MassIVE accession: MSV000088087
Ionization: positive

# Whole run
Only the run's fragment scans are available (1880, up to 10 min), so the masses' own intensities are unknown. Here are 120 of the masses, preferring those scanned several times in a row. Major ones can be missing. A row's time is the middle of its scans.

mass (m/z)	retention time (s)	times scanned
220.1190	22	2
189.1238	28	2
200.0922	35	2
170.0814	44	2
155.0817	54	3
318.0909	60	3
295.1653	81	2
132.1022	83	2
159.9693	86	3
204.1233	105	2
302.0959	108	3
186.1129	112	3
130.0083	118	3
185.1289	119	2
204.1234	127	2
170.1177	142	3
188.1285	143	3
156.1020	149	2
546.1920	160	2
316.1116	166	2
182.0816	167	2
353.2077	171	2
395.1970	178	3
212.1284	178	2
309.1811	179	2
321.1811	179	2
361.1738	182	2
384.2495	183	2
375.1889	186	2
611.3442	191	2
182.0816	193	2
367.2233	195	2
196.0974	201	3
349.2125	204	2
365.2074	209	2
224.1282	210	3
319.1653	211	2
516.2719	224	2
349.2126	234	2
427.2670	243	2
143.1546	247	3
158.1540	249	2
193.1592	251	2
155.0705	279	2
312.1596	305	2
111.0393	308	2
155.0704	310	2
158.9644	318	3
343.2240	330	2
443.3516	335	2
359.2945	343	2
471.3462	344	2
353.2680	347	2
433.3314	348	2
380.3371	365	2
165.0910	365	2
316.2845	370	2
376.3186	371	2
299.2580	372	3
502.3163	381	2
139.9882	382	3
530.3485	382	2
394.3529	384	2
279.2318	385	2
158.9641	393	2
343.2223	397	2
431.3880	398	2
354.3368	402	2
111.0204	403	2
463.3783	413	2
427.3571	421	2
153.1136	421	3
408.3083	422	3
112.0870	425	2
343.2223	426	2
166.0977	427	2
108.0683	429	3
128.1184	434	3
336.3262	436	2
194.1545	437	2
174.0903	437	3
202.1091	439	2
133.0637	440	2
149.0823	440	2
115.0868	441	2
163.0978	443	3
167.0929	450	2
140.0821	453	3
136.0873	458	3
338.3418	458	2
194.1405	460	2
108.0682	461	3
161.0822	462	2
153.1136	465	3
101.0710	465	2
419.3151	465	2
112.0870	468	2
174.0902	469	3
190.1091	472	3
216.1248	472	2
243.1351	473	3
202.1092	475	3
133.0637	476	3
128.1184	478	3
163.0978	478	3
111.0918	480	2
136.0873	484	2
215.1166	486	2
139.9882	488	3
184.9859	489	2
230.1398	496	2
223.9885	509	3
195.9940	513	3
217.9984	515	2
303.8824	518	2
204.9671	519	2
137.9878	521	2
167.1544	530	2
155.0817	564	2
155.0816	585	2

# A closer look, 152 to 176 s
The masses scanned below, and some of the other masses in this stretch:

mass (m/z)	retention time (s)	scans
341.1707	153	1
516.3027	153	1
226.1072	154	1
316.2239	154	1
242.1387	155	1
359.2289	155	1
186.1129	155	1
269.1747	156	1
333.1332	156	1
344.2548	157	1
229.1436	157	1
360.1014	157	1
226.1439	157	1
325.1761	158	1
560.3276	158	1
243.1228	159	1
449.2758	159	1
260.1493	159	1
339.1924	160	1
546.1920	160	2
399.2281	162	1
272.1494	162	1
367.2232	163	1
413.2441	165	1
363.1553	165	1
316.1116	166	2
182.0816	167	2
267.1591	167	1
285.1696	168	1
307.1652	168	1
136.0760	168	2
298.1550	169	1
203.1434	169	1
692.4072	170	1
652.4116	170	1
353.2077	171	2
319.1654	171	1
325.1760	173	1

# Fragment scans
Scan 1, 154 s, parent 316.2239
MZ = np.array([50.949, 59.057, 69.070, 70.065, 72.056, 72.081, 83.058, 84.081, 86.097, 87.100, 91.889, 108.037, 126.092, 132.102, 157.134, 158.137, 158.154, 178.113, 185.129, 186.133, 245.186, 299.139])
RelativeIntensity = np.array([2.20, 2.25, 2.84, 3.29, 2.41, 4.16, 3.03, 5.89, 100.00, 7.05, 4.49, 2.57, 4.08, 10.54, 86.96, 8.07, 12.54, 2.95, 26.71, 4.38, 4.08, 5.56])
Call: C15H30N3O4+; most likely C15H29N3O4 as [M+H]+. No structure assigned. (p = 0.98).
Structure candidates for C15H29N3O4 [M+H]+, most likely first:
- Ala-Ile-Ile, CCC(C)C(NC(=O)C(NC(=O)C(C)N)C(C)CC)C(=O)O: 0.08
- Ala-Ile-Leu, CCC(C)C(NC(=O)C(C)N)C(=O)NC(CC(C)C)C(=O)O: 0.06
- Ala-Leu-Ile, CCC(C)C(NC(=O)C(CC(C)C)NC(=O)C(C)N)C(=O)O: 0.05
- Ala-Leu-Leu, CC(C)CC(NC(=O)C(CC(C)C)NC(=O)C(C)N)C(=O)O: 0.03
- not listed: 0.78
Annotated peaks:
- 72.081 C4H10N+
- 84.081 C5H10N+
- 86.097 C5H12N+
- 126.092 C7H12NO+
- 132.102 C6H14NO2+
- 157.134 C8H17N2O+
- 158.154 C9H20NO+
- 185.129 C9H17N2O2+
- 245.186 C12H25N2O3+ loss of C3H5NO

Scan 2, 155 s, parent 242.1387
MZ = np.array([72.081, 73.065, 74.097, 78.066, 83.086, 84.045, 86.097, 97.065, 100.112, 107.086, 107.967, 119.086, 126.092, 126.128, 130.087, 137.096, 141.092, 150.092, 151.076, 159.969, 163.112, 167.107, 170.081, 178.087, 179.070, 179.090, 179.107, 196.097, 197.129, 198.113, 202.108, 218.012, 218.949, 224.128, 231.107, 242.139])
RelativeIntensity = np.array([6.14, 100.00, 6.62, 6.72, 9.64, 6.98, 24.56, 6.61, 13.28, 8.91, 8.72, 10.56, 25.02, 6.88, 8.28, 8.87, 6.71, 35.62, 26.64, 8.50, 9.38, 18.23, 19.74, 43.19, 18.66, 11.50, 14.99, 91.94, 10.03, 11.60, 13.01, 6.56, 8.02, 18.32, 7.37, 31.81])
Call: C12H20NO4+; most likely C12H19NO4 as [M+H]+. No structure assigned. (p = 0.85).
Annotated peaks:
- 72.081 C4H10N+
- 73.065 C4H9O+
- 74.097 C4H12N+
- 83.086 C6H11+
- 84.045 C4H6NO+
- 86.097 C5H12N+
- 97.065 C6H9O+
- 100.112 C6H14N+
- 107.086 C8H11+
- 119.086 C9H11+
- 126.092 C7H12NO+
- 126.128 C8H16N+
- 130.087 C6H12NO2+
- 137.096 C9H13O+
- 141.092 C8H13O2+
- 150.092 C9H12NO+ loss of C3H8O3
- 151.076 C9H11O2+ loss of C3H9NO2
- 163.112 C11H15O+ loss of CH5NO3
- 167.107 C10H15O2+ loss of C2H5NO2
- 170.081 C8H12NO3+ loss of C4H8O
- 178.087 C10H12NO2+
- 179.070 C10H11O3+
- 179.107 C11H15O2+ loss of CH5NO2
- 196.097 C10H14NO3+ loss of C2H6O
- 198.113 C10H16NO3+ loss of C2H4O
- 202.108 C9H16NO4+ loss of C3H4
- 224.128 C12H18NO3+ loss of H2O
- 242.139 precursor

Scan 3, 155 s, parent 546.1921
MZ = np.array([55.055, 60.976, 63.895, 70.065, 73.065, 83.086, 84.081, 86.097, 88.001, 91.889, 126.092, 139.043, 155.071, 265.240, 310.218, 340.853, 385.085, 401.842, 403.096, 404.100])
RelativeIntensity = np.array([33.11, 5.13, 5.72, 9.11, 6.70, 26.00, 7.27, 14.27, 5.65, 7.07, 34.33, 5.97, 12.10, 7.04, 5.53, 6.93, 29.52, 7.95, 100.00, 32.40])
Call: By mass alone: 155.071 C8H11O3+, 126.092 C7H12NO+, 86.097 C5H12N+, 84.081 C5H10N+, 83.086 C6H11+, 73.065 C4H9O+, 70.065 C4H8N+, 55.055 C4H7+. No confident formula. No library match.

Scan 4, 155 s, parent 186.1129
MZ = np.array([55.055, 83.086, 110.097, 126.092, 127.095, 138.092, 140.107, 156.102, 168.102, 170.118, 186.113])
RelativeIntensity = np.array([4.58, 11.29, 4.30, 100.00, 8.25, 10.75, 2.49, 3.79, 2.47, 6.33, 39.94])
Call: Ion formula C9H16NO3+; adduct and structure open. (p = 0.99).
Annotated peaks:
- 55.055 C4H7+
- 83.086 C6H11+
- 110.097 C7H12N+ loss of C2H4O3
- 126.092 C7H12NO+ loss of C2H4O2
- 138.092 C8H12NO+ loss of CH4O2
- 186.113 precursor

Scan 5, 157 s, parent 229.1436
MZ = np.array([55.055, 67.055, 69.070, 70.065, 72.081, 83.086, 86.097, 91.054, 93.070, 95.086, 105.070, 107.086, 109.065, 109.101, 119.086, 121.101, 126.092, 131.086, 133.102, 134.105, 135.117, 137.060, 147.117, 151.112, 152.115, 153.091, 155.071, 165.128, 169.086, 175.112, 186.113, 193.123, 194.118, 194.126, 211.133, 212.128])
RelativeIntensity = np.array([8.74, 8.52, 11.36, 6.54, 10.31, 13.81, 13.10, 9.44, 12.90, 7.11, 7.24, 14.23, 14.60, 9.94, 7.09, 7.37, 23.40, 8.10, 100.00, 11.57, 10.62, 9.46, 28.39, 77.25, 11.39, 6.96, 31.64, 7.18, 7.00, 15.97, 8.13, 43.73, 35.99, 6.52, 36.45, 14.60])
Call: Best formula C12H20O4 as [M+H]+; not identified further.
Annotated peaks:
- 55.055 C4H7+
- 67.055 C5H7+
- 69.070 C5H9+
- 83.086 C6H11+
- 91.054 C7H7+
- 93.070 C7H9+
- 95.086 C7H11+
- 105.070 C8H9+
- 107.086 C8H11+
- 109.065 C7H9O+
- 109.101 C8H13+
- 119.086 C9H11+
- 121.101 C9H13+
- 131.086 C10H11+
- 133.102 C10H13+
- 135.117 C10H15+ loss of C2H6O4
- 147.117 C11H15+
- 151.112 C10H15O+ loss of C2H6O3
- 153.091 C9H13O2+ loss of C3H8O2
- 155.071 C8H11O3+ loss of C4H10O
- 165.128 C11H17O+ loss of CH2O2 + H2O
- 169.086 C9H13O3+ loss of C3H8O
- 175.112 C12H15O+ loss of 3 H2O
- 193.123 C12H17O2+ loss of 2 H2O
- 211.133 C12H19O3+ loss of H2O

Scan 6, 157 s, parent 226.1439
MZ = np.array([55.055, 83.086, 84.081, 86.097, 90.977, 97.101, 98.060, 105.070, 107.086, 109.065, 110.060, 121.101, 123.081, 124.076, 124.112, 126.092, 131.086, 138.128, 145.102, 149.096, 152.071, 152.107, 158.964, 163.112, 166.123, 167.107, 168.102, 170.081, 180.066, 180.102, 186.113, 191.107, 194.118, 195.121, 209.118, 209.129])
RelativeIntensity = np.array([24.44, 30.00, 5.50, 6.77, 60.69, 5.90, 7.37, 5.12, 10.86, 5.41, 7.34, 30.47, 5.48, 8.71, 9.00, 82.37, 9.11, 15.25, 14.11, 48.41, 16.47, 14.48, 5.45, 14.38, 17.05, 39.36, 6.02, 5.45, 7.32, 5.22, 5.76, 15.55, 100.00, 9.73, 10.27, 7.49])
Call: Ion formula C12H20NO3+; adduct and structure open. (p = 0.99).
Annotated peaks:
- 55.055 C4H7+
- 83.086 C6H11+
- 84.081 C5H10N+
- 86.097 C5H12N+
- 97.101 C7H13+
- 98.060 C5H8NO+
- 105.070 C8H9+
- 107.086 C8H11+
- 109.065 C7H9O+
- 110.060 C6H8NO+
- 121.101 C9H13+
- 123.081 C8H11O+
- 124.076 C7H10NO+
- 124.112 C8H14N+
- 126.092 C7H12NO+
- 131.086 C10H11+
- 138.128 C9H16N+ loss of C3H4O3
- 145.102 C11H13+
- 149.096 C10H13O+ loss of C2H7NO2
- 152.071 C8H10NO2+ loss of C4H10O
- 152.107 C9H14NO+ loss of C3H6O2
- 163.112 C11H15O+ loss of CH5NO2
- 166.123 C10H16NO+ loss of C2H4O2
- 167.107 C10H15O2+ loss of C2H5NO
- 168.102 C9H14NO2+ loss of C3H6O
- 170.081 C8H12NO3+ loss of C4H8
- 180.102 C10H14NO2+ loss of C2H6O
- 186.113 C9H16NO3+ loss of C3H4
- 191.107 C12H15O2+ loss of H2O + NH3
- 194.118 C11H16NO2+ loss of CH4O
- 209.118 C12H17O3+ loss of NH3

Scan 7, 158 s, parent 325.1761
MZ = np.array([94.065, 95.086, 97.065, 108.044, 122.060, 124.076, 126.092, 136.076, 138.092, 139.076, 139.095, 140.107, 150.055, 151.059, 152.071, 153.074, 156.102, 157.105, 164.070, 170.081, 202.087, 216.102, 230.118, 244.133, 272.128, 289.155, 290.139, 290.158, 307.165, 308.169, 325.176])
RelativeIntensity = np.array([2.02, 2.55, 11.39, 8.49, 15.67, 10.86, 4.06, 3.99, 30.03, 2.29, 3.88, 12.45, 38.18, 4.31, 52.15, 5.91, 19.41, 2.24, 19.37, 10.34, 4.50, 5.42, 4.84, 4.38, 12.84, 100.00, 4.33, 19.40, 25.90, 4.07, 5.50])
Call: C16H25N2O5+; most likely C16H24N2O5 as [M+H]+. No structure assigned. (p = 0.75).
Annotated peaks:
- 97.065 C6H9O+
- 108.044 C6H6NO+
- 122.060 C7H8NO+
- 124.076 C7H10NO+
- 126.092 C7H12NO+
- 138.092 C8H12NO+
- 140.107 C8H14NO+
- 150.055 C8H8NO2+
- 152.071 C8H10NO2+
- 156.102 C8H14NO2+
- 164.070 C9H10NO2+
- 170.081 C8H12NO3+
- 216.102 C13H14NO2+
- 230.118 C14H16NO2+
- 244.133 C15H18NO2+
- 272.128 C16H18NO3+ loss of 2 H2O + NH3
- 289.155 C16H21N2O3+ loss of 2 H2O
- 290.139 C16H20NO4+ loss of H2O + NH3
- 307.165 C16H23N2O4+ loss of H2O
- 325.176 precursor

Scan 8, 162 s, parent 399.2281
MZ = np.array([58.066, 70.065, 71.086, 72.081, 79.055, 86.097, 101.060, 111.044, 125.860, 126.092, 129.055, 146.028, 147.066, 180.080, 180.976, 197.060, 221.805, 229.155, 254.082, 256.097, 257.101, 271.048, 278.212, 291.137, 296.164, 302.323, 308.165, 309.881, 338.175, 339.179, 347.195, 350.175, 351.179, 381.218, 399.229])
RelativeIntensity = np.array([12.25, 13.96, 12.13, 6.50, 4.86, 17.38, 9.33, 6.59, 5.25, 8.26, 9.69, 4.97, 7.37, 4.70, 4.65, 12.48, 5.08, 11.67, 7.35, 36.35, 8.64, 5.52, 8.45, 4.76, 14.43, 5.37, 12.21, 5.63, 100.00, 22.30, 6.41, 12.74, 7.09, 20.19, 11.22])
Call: C23H31N2O4+; most likely C23H30N2O4 as [M+H]+. No structure assigned. (p = 0.78).
Annotated peaks:
- 58.066 C3H8N+
- 70.065 C4H8N+
- 71.086 C5H11+
- 72.081 C4H10N+
- 79.055 C6H7+
- 86.097 C5H12N+
- 101.060 C5H9O2+
- 111.044 C6H7O2+
- 126.092 C7H12NO+
- 129.055 C6H9O3+
- 147.066 C6H11O4+
- 197.060 C13H9O2+
- 229.155 C11H21N2O3+
- 254.082 C15H12NO3+
- 256.097 C15H14NO3+
- 278.212 C17H28NO2+
- 296.164 C19H22NO2+
- 308.165 C20H22NO2+ loss of C3H9NO2
- 338.175 C21H24NO3+ loss of C2H7NO
- 350.175 C22H24NO3+
- 381.218 C23H29N2O3+ loss of H2O
- 399.229 precursor

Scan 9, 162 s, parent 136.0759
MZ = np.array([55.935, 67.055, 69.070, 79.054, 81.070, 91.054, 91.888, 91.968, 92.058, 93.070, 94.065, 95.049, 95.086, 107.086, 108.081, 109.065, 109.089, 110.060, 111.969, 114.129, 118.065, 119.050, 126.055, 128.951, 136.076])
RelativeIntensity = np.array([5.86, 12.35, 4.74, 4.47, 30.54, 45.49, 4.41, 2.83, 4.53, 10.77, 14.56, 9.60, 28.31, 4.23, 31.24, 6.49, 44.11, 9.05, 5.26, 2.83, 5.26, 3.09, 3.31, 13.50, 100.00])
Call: Ion formula C8H10NO+; adduct and structure open. (p = 1.00).
Annotated peaks:
- 67.055 C5H7+ loss of C3H3NO
- 69.070 C5H9+ loss of C3HNO
- 79.054 C6H7+ loss of C2H3NO
- 81.070 C6H9+ loss of C2HNO
- 91.054 C7H7+ loss of CH3NO
- 93.070 C7H9+ loss of HNCO
- 94.065 C6H8N+ loss of C2H2O
- 95.049 C6H7O+ loss of C2H3N
- 108.081 C7H10N+ loss of CO
- 109.065 C7H9O+ loss of HCN
- 110.060 C6H8NO+ loss of C2H2
- 118.065 C8H8N+ loss of H2O
- 119.050 C8H7O+ loss of NH3
- 136.076 precursor

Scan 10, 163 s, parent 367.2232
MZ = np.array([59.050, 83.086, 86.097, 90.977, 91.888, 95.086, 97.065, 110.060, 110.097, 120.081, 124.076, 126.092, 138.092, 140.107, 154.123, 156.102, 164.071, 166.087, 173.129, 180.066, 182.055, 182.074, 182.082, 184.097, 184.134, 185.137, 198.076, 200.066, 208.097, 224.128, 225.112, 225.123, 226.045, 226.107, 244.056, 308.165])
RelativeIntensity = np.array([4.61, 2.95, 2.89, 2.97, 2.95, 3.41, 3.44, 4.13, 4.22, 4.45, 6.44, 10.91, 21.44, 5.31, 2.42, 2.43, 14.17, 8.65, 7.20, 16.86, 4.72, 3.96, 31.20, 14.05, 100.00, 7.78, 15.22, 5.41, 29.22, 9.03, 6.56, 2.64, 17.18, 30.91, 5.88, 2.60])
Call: Candidate ion formulas, none certain: C19H31N2O5+ 0.54. Assuming C19H31N2O5+: fragments: 226.107 C11H16NO4+, 225.112 C12H17O4+, 224.128 C12H18NO3+, 208.097 C11H14NO3+, 198.076 C9H12NO4+, 184.134 C10H18NO2+, 184.097 C9H14NO3+, 182.082 C9H12NO3+, 180.066 C9H10NO3+, 173.129 C8H17N2O2+, 166.087 C9H12NO2+, 164.071 C9H10NO2+, 140.107 C8H14NO+, 138.092 C8H12NO+, 126.092 C7H12NO+, 124.076 C7H10NO+, 120.081 C8H10N+, 110.097 C7H12N+, 110.060 C6H8NO+, 59.050 C3H7O+. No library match.

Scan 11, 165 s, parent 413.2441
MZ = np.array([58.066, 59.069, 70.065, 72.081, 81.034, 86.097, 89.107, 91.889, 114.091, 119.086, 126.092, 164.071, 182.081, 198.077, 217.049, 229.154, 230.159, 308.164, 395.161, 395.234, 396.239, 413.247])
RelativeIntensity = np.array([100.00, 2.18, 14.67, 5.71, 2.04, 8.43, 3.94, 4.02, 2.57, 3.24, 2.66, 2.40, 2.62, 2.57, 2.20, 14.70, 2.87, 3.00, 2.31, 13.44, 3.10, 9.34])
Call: C24H33N2O4+; most likely C24H32N2O4 as [M+H]+. No structure assigned. (p = 0.77).
Annotated peaks:
- 58.066 C3H8N+
- 70.065 C4H8N+
- 72.081 C4H10N+
- 86.097 C5H12N+
- 229.154 C11H21N2O3+
- 395.234 C24H31N2O3+ loss of H2O
- 413.247 precursor

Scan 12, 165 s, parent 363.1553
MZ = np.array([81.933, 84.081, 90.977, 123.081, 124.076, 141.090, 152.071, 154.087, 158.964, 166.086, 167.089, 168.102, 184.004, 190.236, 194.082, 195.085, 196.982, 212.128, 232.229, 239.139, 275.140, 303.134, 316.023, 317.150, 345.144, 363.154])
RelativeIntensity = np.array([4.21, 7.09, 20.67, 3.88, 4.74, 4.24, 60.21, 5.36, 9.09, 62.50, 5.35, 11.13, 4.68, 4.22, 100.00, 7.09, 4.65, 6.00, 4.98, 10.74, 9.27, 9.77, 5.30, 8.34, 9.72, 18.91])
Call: Best ion formula, uncertain: C18H23N2O6+. (p = 0.51).
Annotated peaks:
- 84.081 C5H10N+
- 124.076 C7H10NO+
- 141.090 C8H13O2+
- 152.071 C8H10NO2+
- 154.087 C8H12NO2+
- 166.086 C9H12NO2+
- 168.102 C9H14NO2+
- 194.082 C10H12NO3+
- 212.128 C11H18NO3+
- 239.139 C12H19N2O3+
- 275.140 C15H19N2O3+ loss of C3H4O3
- 303.134 C16H19N2O4+ loss of C2H4O2
- 317.150 C17H21N2O4+ loss of CH2O2
- 363.154 precursor

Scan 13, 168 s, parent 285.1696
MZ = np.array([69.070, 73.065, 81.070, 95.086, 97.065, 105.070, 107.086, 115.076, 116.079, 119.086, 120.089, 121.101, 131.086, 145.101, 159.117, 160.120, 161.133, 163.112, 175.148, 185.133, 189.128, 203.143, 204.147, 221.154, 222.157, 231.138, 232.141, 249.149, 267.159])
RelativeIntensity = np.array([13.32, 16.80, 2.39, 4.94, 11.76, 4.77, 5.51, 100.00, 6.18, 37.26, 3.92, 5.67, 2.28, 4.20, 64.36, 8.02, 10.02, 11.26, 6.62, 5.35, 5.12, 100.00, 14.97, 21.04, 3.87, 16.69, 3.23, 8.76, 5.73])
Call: Ion formula C15H25O5+; adduct and structure open. (p = 0.99).
Annotated peaks:
- 69.070 C5H9+
- 73.065 C4H9O+
- 95.086 C7H11+
- 97.065 C6H9O+
- 105.070 C8H9+
- 107.086 C8H11+
- 115.076 C6H11O2+
- 119.086 C9H11+
- 121.101 C9H13+
- 145.101 C11H13+
- 159.117 C12H15+
- 161.133 C12H17+
- 163.112 C11H15O+
- 175.148 C13H19+
- 185.133 C14H17+
- 189.128 C13H17O+
- 203.143 C14H19O+
- 221.154 C14H21O2+ loss of CH2O2 + H2O
- 231.138 C15H19O2+ loss of 3 H2O
- 249.149 C15H21O3+ loss of 2 H2O
- 267.159 C15H23O4+ loss of H2O

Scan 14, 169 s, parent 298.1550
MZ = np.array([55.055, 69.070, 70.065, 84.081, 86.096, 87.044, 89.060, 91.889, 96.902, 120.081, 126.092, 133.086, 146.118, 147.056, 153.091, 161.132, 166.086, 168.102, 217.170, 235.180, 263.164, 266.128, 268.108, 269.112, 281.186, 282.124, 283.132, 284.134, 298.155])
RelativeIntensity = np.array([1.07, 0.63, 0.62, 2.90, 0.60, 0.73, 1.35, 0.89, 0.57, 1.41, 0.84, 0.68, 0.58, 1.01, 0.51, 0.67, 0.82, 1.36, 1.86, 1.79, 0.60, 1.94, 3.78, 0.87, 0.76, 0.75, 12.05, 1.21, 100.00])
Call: C17H20N3O2+; most likely C17H19N3O2 as [M+H]+. No structure assigned. (p = 0.84).
Annotated peaks:
- 55.055 C4H7+
- 69.070 C5H9+
- 70.065 C4H8N+
- 84.081 C5H10N+
- 86.096 C5H12N+
- 87.044 C4H7O2+
- 120.081 C8H10N+
- 126.092 C7H12NO+
- 147.056 C8H7N2O+
- 153.091 C9H13O2+
- 161.132 C12H17+
- 166.086 C9H12NO2+
- 168.102 C9H14NO2+
- 266.128 C16H16N3O+ loss of CH4O
- 268.108 C15H14N3O2+ loss of C2H6
- 282.124 C16H16N3O2+ loss of CH4
- 283.132 C16H17N3O2+•
- 298.155 precursor

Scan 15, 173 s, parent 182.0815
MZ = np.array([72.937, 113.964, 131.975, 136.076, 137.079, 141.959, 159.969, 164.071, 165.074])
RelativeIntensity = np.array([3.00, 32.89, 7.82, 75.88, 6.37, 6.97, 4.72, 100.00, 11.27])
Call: C9H12NO3+; most likely C9H11NO3 as [M+H]+. No structure assigned. (p = 0.90).
Annotated peaks:
- 136.076 C8H10NO+ loss of CH2O2
- 164.071 C9H10NO2+ loss of H2O

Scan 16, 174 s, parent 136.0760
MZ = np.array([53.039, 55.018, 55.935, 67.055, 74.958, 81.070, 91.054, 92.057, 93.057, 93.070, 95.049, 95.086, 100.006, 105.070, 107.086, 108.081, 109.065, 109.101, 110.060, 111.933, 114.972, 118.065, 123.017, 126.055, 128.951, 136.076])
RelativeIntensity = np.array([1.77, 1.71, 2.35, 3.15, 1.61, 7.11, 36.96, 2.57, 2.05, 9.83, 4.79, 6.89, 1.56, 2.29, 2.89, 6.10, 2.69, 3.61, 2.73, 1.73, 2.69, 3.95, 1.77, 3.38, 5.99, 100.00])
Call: Ion formula C8H10NO+; adduct and structure open. (p = 1.00).
Annotated peaks:
- 53.039 C4H5+ loss of C4H5NO
- 55.018 C3H3O+ loss of C5H7N
- 67.055 C5H7+ loss of C3H3NO
- 81.070 C6H9+ loss of C2HNO
- 91.054 C7H7+ loss of CH3NO
- 93.070 C7H9+ loss of HNCO
- 95.049 C6H7O+ loss of C2H3N
- 108.081 C7H10N+ loss of CO
- 109.065 C7H9O+ loss of HCN
- 110.060 C6H8NO+ loss of C2H2
- 118.065 C8H8N+ loss of H2O
- 136.076 precursor

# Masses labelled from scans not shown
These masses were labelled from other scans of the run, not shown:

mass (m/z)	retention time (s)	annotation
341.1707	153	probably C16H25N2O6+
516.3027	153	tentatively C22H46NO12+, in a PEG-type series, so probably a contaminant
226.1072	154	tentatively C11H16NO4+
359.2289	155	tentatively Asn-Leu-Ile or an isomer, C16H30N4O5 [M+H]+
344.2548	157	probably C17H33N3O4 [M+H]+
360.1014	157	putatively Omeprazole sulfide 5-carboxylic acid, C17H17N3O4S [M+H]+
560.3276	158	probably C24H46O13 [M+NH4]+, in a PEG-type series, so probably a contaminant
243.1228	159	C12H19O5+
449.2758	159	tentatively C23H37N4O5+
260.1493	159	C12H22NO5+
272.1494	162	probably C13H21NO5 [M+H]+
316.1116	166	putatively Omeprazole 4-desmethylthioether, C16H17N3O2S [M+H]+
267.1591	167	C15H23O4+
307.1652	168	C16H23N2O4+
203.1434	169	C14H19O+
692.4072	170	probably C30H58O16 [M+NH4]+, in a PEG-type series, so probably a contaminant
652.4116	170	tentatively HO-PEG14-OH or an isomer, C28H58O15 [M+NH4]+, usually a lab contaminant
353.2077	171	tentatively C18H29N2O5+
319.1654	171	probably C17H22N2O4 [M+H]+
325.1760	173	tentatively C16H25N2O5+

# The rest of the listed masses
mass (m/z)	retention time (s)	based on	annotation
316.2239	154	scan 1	probably C15H29N3O4 [M+H]+
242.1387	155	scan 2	probably C12H19NO4 [M+H]+
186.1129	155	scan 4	C9H16NO3+
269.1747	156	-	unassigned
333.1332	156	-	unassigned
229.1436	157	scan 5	probably C12H20O4 [M+H]+
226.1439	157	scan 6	C12H20NO3+
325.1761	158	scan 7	probably C16H24N2O5 [M+H]+
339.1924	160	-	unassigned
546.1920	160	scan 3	unassigned
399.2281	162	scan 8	probably C23H30N2O4 [M+H]+
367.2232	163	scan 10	unassigned
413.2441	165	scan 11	probably C24H32N2O4 [M+H]+
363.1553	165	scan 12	tentatively C18H23N2O6+
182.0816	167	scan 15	probably C9H11NO3 [M+H]+
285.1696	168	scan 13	C15H25O5+
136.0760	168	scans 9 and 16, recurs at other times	C8H10NO+ (perhaps background, or a peak's tail)
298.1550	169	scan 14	probably C17H19N3O2 [M+H]+